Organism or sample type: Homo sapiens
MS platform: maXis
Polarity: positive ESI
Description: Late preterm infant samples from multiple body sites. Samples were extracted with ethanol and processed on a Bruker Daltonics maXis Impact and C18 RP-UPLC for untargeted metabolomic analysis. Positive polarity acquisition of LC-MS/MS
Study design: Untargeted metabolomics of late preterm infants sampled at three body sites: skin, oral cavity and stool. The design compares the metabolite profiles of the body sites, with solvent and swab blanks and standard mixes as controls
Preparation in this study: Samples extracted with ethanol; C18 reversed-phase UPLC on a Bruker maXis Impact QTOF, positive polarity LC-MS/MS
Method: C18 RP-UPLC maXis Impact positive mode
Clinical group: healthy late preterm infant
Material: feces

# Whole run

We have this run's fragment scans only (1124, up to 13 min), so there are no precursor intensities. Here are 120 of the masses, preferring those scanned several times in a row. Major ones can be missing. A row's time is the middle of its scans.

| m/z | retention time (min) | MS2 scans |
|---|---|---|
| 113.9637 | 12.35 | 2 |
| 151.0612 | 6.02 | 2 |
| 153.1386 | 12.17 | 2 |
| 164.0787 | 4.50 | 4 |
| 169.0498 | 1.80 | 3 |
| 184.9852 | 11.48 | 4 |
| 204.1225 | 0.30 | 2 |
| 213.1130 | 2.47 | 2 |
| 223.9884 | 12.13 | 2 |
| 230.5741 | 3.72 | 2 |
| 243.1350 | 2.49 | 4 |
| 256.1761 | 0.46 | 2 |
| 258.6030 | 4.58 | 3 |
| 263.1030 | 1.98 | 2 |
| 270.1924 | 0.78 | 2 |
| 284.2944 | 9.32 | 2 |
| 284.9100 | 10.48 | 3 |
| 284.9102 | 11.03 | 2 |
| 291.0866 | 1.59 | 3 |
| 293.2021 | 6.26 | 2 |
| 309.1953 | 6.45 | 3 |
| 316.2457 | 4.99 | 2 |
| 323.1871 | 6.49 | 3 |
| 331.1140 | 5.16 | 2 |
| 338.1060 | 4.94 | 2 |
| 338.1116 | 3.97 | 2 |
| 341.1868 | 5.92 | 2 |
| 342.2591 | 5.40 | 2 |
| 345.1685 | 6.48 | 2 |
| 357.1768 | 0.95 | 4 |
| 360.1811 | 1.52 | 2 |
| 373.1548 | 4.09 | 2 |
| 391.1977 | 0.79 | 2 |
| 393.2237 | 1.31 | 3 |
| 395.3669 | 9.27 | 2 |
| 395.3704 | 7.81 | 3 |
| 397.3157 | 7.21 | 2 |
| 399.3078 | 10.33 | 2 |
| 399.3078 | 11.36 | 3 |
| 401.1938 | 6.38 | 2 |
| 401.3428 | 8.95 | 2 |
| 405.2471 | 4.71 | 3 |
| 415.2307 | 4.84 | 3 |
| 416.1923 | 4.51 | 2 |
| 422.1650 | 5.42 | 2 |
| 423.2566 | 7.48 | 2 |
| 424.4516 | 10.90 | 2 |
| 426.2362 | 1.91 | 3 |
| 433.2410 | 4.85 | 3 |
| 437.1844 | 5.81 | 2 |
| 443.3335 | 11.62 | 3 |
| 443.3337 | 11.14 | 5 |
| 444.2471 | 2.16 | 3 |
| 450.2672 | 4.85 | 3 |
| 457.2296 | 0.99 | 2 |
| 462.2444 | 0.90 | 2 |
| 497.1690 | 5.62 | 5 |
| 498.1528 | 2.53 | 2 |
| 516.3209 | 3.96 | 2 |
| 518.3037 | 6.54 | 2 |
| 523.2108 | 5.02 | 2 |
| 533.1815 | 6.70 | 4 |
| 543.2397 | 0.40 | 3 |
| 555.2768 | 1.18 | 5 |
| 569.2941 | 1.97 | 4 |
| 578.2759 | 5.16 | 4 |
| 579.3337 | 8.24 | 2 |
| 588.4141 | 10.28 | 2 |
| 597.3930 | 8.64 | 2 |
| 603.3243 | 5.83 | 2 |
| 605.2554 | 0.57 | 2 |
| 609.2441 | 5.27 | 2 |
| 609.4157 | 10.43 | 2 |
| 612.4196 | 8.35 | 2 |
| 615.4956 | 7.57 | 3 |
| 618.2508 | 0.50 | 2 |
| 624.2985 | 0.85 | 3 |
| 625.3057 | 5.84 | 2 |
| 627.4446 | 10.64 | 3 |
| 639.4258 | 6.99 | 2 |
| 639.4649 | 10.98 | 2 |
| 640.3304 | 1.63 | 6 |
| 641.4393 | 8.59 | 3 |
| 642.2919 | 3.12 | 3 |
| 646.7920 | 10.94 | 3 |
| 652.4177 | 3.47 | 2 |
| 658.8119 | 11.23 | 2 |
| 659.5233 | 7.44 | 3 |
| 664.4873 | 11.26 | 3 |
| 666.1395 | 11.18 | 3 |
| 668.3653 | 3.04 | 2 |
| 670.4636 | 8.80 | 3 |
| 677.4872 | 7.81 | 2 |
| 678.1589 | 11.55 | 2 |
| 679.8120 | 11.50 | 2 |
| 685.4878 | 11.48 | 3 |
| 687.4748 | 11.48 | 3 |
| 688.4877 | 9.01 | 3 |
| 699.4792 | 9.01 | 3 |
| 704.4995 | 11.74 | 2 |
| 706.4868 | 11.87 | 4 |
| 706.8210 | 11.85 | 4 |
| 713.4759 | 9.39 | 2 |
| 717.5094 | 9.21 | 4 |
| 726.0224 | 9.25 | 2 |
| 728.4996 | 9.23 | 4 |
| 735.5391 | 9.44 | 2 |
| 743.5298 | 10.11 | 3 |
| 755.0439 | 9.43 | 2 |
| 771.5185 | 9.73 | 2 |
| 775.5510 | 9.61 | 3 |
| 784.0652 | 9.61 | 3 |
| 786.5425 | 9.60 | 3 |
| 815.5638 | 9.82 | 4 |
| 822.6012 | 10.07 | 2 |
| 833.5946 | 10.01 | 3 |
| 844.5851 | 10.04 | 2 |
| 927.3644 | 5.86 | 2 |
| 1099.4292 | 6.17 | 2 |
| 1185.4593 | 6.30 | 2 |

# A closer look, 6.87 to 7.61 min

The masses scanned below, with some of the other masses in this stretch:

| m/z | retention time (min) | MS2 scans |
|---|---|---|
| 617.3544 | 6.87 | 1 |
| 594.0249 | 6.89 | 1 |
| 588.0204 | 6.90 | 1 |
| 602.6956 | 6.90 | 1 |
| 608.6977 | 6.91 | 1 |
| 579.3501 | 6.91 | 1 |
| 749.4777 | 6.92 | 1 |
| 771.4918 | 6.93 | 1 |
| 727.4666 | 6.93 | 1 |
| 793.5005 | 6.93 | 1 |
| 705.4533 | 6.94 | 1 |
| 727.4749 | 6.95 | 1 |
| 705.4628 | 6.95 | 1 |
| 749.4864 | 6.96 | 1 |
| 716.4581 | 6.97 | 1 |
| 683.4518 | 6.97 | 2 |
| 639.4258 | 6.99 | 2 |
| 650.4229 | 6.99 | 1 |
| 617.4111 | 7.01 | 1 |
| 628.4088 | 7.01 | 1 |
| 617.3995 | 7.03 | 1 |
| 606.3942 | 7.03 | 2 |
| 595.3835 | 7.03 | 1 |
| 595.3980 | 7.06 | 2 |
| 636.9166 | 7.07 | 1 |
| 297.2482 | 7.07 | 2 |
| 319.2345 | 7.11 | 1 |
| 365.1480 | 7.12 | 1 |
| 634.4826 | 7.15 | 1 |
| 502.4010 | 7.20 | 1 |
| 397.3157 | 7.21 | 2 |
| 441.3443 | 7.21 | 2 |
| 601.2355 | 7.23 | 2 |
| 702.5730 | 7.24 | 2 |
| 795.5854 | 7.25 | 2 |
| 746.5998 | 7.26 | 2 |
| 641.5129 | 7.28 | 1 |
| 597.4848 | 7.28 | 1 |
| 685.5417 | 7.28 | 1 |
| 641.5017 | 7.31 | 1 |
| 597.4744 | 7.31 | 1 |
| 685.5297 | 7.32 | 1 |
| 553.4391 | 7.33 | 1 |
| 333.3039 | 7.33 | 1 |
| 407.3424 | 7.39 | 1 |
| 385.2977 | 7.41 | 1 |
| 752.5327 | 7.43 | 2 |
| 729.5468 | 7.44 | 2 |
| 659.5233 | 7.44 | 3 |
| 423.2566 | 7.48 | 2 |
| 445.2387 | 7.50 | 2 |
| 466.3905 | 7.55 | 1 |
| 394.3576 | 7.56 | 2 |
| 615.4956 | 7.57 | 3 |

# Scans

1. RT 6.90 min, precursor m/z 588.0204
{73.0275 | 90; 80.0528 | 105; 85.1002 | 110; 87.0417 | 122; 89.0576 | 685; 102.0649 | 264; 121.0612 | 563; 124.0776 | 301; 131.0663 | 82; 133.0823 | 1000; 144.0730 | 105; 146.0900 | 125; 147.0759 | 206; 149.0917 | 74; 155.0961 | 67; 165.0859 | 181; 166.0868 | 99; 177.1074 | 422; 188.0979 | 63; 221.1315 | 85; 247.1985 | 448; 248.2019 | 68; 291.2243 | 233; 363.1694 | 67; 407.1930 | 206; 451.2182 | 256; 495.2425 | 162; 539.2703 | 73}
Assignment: By mass alone: 102.0649 C3H8N3O+, 85.1002 C6H13+, 73.0275 C3H5O2+. No confident formula. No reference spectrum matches.

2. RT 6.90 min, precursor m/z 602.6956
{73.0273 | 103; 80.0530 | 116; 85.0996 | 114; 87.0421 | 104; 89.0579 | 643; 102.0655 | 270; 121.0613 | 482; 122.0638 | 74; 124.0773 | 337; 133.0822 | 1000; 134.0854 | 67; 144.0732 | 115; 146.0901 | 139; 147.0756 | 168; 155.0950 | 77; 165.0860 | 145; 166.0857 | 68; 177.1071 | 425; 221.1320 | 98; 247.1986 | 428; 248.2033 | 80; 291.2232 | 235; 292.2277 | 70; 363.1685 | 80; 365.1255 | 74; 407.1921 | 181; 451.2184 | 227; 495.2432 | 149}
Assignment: By mass alone: 85.0996 C6H13+, 73.0273 C3H5O2+. No confident formula. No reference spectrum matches.

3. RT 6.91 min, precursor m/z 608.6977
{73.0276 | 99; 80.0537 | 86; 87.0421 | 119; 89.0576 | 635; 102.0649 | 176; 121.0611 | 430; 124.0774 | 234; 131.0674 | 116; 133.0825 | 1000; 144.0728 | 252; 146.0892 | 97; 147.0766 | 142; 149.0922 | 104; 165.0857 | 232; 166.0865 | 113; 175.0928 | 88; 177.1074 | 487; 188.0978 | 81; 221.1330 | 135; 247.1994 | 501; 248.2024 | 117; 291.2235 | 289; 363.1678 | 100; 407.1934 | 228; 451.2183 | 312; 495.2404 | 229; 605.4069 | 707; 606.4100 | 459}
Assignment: By mass alone: 102.0649 C3H8N3O+, 73.0276 C3H5O2+. No confident formula. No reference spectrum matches.

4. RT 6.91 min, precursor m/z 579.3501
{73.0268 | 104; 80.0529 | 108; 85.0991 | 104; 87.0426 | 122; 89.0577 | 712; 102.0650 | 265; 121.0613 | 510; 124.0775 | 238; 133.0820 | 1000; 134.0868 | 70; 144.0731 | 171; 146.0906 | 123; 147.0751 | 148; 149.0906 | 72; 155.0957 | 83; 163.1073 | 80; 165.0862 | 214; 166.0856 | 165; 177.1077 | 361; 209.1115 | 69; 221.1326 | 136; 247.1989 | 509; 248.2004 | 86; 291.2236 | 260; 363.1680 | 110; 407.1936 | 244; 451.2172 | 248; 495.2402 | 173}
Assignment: By mass alone: 149.0906 C5H13N2O3+, 147.0751 C5H11N2O3+, 87.0426 C4H7O2+, 73.0268 C3H5O2+. No confident formula. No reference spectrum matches.

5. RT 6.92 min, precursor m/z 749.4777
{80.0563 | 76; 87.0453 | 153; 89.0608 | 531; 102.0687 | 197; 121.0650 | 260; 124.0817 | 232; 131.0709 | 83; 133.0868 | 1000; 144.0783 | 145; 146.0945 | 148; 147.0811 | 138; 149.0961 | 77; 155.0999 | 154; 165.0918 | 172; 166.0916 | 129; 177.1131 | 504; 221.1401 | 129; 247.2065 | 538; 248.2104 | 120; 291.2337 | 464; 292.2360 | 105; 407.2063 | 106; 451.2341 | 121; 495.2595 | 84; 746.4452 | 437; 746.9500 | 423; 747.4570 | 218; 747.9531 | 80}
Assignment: By mass alone: 89.0608 C4H9O2+, 87.0453 C4H7O2+. Possible markers: 89.0608 (polyethylene glycol unit). No confident formula. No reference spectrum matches.

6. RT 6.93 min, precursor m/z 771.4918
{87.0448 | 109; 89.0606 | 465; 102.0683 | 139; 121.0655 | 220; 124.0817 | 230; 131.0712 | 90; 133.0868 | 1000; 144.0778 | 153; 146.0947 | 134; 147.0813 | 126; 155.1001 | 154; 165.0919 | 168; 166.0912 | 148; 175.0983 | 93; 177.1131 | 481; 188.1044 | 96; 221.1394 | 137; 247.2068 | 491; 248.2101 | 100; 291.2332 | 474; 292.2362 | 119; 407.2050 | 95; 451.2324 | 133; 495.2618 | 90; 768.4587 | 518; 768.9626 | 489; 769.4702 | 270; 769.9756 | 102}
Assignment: By mass alone: 89.0606 C4H9O2+, 87.0448 C4H7O2+. Possible markers: 89.0606 (polyethylene glycol unit). No confident formula. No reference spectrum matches.

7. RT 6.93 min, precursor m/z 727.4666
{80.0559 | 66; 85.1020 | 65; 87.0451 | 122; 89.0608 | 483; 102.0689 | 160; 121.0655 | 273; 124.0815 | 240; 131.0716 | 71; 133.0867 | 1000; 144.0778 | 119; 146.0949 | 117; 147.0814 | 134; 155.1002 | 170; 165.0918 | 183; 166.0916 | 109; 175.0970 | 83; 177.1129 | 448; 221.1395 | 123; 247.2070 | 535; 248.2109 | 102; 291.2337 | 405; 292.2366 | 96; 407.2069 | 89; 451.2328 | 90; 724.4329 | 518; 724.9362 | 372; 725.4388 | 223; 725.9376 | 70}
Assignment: By mass alone: 89.0608 C4H9O2+, 87.0451 C4H7O2+, 85.1020 C6H13+. Possible markers: 89.0608 (polyethylene glycol unit). No confident formula. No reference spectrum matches.

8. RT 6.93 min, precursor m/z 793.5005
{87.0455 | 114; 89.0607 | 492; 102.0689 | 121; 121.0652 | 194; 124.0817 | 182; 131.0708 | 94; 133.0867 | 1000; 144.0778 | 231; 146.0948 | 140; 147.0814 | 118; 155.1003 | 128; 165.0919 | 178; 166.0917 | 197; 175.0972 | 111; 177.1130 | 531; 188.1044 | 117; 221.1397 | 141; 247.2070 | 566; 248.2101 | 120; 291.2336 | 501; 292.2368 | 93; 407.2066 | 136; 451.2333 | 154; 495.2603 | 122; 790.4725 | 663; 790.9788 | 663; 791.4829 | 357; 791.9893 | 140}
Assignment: By mass alone: 89.0607 C4H9O2+, 87.0455 C4H7O2+. Possible markers: 89.0607 (polyethylene glycol unit). No confident formula. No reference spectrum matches.

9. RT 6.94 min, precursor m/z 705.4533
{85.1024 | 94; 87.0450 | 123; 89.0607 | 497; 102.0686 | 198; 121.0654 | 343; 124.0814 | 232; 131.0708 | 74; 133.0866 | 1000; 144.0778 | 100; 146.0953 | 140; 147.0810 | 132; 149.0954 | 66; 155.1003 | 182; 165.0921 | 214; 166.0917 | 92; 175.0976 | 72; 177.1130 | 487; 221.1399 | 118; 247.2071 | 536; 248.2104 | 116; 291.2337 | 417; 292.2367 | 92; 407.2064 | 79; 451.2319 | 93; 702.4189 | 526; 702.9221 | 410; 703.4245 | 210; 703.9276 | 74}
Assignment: By mass alone: 89.0607 C4H9O2+, 87.0450 C4H7O2+, 85.1024 C6H13+. Possible markers: 89.0607 (polyethylene glycol unit). No confident formula. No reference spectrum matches.

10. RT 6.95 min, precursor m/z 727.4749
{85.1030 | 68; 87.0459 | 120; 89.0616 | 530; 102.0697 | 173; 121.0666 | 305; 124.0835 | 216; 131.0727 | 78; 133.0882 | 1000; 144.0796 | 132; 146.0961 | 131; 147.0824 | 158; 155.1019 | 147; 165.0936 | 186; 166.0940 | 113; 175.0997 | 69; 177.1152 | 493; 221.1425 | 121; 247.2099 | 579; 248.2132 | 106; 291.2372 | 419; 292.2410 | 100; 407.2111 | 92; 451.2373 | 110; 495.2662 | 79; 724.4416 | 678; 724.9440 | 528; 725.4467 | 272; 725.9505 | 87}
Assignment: By mass alone: 89.0616 C4H9O2+, 87.0459 C4H7O2+, 85.1030 C6H13+. Possible markers: 89.0616 (polyethylene glycol unit). No confident formula. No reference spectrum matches.

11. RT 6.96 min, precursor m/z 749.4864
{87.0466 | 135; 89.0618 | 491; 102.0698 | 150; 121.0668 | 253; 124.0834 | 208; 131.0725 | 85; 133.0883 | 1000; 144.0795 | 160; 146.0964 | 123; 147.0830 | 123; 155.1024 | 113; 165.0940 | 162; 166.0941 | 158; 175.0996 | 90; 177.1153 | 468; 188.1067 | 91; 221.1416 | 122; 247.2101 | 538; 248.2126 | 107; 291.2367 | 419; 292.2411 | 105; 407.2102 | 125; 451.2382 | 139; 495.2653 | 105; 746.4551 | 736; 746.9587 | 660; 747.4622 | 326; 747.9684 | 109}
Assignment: By mass alone: 89.0618 C4H9O2+. Possible markers: 89.0618 (polyethylene glycol unit). No confident formula. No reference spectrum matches.

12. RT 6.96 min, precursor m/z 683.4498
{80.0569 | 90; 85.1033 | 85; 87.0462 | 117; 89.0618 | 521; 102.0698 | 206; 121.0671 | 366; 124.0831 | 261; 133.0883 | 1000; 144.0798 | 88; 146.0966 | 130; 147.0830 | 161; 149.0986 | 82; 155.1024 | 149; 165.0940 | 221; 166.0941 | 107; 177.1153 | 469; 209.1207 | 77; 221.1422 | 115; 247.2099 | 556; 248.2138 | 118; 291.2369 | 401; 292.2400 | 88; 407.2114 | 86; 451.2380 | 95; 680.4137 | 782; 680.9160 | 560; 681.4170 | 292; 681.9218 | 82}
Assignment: By mass alone: 89.0618 C4H9O2+, 87.0462 C4H7O2+, 85.1033 C6H13+. Possible markers: 89.0618 (polyethylene glycol unit). No confident formula. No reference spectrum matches.

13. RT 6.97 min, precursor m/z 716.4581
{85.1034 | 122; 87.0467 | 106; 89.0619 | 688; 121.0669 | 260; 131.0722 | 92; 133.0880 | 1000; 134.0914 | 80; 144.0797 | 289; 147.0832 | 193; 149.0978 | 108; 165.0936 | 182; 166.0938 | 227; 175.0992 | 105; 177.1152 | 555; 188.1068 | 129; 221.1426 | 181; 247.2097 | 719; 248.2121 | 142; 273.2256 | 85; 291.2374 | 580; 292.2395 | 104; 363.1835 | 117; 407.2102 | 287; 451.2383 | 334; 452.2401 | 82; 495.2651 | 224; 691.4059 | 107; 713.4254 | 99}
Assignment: By mass alone: 89.0619 C4H9O2+. Possible markers: 89.0619 (polyethylene glycol unit). No confident formula. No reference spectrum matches.

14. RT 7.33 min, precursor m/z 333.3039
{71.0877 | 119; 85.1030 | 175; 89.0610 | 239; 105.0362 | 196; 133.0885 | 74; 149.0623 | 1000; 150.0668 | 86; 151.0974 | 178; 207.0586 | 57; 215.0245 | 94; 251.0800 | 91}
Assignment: Best ion formula, uncertain: C19H41O4+. This scan alone may not settle the call. Much of the strong signal is not assigned to this ion.

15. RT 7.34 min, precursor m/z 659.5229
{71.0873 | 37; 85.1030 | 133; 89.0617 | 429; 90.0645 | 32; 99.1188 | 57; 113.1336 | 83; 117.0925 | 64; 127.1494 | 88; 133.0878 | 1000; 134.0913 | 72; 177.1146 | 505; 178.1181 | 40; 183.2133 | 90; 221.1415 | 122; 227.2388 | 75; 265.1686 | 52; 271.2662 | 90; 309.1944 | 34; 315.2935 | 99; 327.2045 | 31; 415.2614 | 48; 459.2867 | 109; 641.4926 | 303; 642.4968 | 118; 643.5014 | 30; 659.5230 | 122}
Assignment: Best ion formula, uncertain: C39H72NaO6+.
Peak assignments: 659.5230 = C39H72NaO6+ precursor; 315.2935 = C19H39O3+; 271.2662 = C17H35O2+; 227.2388 = C15H31O+; 221.1415 = C10H21O5+; 183.2133 = C13H27+; 127.1494 = C9H19+; 117.0925 = C6H13O2+; 113.1336 = C8H17+; 99.1188 = C7H15+; 85.1030 = C6H13+

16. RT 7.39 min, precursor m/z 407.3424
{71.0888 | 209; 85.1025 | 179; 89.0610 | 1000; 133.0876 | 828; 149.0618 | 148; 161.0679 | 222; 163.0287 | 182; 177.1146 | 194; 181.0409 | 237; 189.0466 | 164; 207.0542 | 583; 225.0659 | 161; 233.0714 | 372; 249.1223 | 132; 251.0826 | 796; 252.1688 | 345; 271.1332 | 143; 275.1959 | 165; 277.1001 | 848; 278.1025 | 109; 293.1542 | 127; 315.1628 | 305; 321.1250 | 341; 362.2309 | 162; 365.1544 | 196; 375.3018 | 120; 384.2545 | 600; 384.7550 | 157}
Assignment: By mass alone: 89.0610 C4H9O2+, 85.1025 C6H13+. Possible markers: 89.0610 (polyethylene glycol unit). No confident formula. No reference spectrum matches.

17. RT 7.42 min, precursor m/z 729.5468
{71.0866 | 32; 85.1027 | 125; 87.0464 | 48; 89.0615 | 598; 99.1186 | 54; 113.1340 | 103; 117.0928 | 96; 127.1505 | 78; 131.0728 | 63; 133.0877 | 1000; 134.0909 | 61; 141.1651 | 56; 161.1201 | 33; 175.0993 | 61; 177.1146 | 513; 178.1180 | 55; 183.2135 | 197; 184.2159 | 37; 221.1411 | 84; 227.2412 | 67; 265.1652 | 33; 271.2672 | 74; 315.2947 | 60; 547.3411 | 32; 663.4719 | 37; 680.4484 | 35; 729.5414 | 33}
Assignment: By mass alone: 141.1651 C10H21+, 113.1340 C8H17+, 99.1186 C7H15+, 89.0615 C4H9O2+, 85.1027 C6H13+. Possible markers: 89.0615 (polyethylene glycol unit). No confident formula. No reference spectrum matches.

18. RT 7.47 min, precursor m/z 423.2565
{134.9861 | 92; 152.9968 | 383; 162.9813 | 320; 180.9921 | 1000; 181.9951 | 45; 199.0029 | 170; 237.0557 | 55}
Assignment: C20H40O7P+; most likely C20H39O7P as [M+H]+. No structure assigned. This scan alone may not settle the call.
Candidates for C20H39O7P [M+H]+, with the chance of each: dibutyl 2-dibutoxyphosphorylbutanedioate, CCCCOC(=O)CC(C(=O)OCCCC)P(=O)(OCCCC)OCCCC (50%); something else (50%)
Peak assignments: 237.0557 = C8H14O6P+; 180.9921 = C4H6O6P+; 162.9813 = C4H4O5P+; 152.9968 = C3H6O5P+; 134.9861 = C3H4O4P+

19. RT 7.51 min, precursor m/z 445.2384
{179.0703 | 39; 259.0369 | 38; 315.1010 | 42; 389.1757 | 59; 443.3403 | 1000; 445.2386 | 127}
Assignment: Best ion formula, uncertain: C20H39NaO7P+. This scan alone may not settle the call. Much of the strong signal is not assigned to this ion.

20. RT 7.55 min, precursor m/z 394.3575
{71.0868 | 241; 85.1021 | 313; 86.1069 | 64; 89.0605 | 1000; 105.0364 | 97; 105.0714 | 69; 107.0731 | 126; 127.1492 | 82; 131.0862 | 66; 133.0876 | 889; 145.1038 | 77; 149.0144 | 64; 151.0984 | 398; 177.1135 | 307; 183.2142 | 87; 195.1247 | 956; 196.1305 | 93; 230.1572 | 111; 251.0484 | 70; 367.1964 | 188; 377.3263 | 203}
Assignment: C21H48NO5+; most likely C21H44O5 as [M+NH4]+. No structure assigned. Likely class: Organooxygen compounds.
Candidates for C21H44O5 [M+NH4]+, with the chance of each: 2-[2-[2-(2-tridecoxyethoxy)ethoxy]ethoxy]ethanol, CCCCCCCCCCCCCOCCOCCOCCOCCO (13%); 2-[2-[2-(2-tridecan-7-yloxyethoxy)ethoxy]ethoxy]ethanol, CCCCCCC(CCCCCC)OCCOCCOCCOCCO (6%); CCCCCCCCCCCC(C)OCCOCCOCCOCCO (in silico) (4%); something else (77%)
Peak assignments: 377.3263 = C21H45O5+ (loss of NH3); 195.1247 = C8H19O5+; 151.0984 = C6H15O4+; 131.0862 = C10H11+; 127.1492 = C9H19+; 105.0714 = C8H9+; 85.1021 = C6H13+; 71.0868 = C5H11+

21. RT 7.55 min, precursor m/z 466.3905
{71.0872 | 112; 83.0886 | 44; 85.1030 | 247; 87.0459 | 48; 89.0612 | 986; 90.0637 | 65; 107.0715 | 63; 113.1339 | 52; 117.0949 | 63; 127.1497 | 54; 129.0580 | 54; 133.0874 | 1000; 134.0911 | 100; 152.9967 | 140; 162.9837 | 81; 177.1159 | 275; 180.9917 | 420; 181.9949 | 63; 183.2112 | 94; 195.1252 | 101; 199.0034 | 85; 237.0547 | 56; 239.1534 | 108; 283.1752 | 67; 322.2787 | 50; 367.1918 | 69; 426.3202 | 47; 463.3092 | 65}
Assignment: By mass alone: 127.1497 C9H19+, 113.1339 C8H17+, 89.0612 C4H9O2+, 85.1030 C6H13+, 71.0872 C5H11+. Possible markers: 89.0612 (polyethylene glycol unit). No confident formula. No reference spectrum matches.

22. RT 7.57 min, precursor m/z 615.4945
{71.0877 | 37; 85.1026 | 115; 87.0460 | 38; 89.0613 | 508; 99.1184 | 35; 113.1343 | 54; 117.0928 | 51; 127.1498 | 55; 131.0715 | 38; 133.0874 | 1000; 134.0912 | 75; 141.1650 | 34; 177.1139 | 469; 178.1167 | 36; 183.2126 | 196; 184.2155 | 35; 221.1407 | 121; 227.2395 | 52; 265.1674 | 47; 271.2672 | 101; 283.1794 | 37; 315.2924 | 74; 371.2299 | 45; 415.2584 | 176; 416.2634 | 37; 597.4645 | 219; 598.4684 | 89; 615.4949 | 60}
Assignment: Tentative formulas, best first: C34H67N2O7+ 0.74. Under C34H67N2O7+: peaks explained: 315.2924 C19H39O3+, 265.1674 C12H25O6+, 227.2395 C15H31O+, 183.2126 C13H27+, 127.1498 C9H19+, 117.0928 C6H13O2+, 113.1343 C8H17+, 85.1026 C6H13+. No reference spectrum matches.

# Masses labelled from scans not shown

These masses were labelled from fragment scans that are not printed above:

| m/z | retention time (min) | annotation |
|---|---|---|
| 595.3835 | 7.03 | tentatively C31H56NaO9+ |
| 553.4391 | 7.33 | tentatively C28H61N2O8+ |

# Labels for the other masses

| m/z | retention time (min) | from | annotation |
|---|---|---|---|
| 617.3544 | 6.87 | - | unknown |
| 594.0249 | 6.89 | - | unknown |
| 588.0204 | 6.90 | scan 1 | unknown |
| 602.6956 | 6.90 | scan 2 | unknown |
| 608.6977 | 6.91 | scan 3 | unknown |
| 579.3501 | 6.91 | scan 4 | unknown |
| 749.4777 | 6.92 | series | likely a PEG-type polymer or detergent, in a series with steps of C2H4O |
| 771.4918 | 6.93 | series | likely a PEG-type polymer or detergent, in a series with steps of C2H4O |
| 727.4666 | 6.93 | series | likely a PEG-type polymer or detergent, in a series with steps of C2H4O |
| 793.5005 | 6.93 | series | likely a PEG-type polymer or detergent, in a series with steps of C2H4O |
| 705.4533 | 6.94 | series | likely a PEG-type polymer or detergent, in a series with steps of C2H4O |
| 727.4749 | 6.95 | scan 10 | unknown |
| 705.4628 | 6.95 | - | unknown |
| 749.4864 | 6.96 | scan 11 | unknown |
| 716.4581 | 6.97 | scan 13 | unknown |
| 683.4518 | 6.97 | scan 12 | unknown |
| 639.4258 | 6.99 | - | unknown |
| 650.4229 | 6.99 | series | likely a PEG-type polymer or detergent, in a series with steps of C2H4O |
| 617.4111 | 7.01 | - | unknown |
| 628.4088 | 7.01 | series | likely a PEG-type polymer or detergent, in a series with steps of C2H4O |
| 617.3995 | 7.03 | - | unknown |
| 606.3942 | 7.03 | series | likely a PEG-type polymer or detergent, in a series with steps of C2H4O |
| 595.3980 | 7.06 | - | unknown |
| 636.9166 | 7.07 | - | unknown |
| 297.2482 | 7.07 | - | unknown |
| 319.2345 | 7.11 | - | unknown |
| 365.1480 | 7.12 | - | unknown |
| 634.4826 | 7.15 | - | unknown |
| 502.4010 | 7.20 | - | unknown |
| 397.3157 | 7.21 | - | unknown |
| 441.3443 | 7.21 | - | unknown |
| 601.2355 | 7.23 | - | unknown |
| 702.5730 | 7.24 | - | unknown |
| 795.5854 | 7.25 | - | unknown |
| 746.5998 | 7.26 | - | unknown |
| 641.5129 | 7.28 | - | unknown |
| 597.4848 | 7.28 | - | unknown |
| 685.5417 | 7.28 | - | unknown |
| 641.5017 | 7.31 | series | likely a PEG-type polymer or detergent, in a series with steps of C2H4O |
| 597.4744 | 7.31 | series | likely a PEG-type polymer or detergent, in a series with steps of C2H4O |
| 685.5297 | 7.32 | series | likely a PEG-type polymer or detergent, in a series with steps of C2H4O |
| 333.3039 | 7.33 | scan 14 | tentatively C19H41O4+ (the spectrum may be mixed) |
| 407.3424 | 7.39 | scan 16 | unknown |
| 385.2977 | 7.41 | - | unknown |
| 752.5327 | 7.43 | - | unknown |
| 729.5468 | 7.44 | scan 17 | unknown |
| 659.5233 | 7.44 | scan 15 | tentatively C39H72NaO6+ |
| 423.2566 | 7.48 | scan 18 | probably C20H39O7P [M+H]+ |
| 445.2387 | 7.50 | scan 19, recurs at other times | tentatively C20H39NaO7P+ (the spectrum may be mixed) (perhaps background, or a peak's tail) |
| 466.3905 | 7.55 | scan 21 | unknown |
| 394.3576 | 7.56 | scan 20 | probably C21H44O5 [M+NH4]+ |
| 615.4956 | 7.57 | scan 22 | unknown |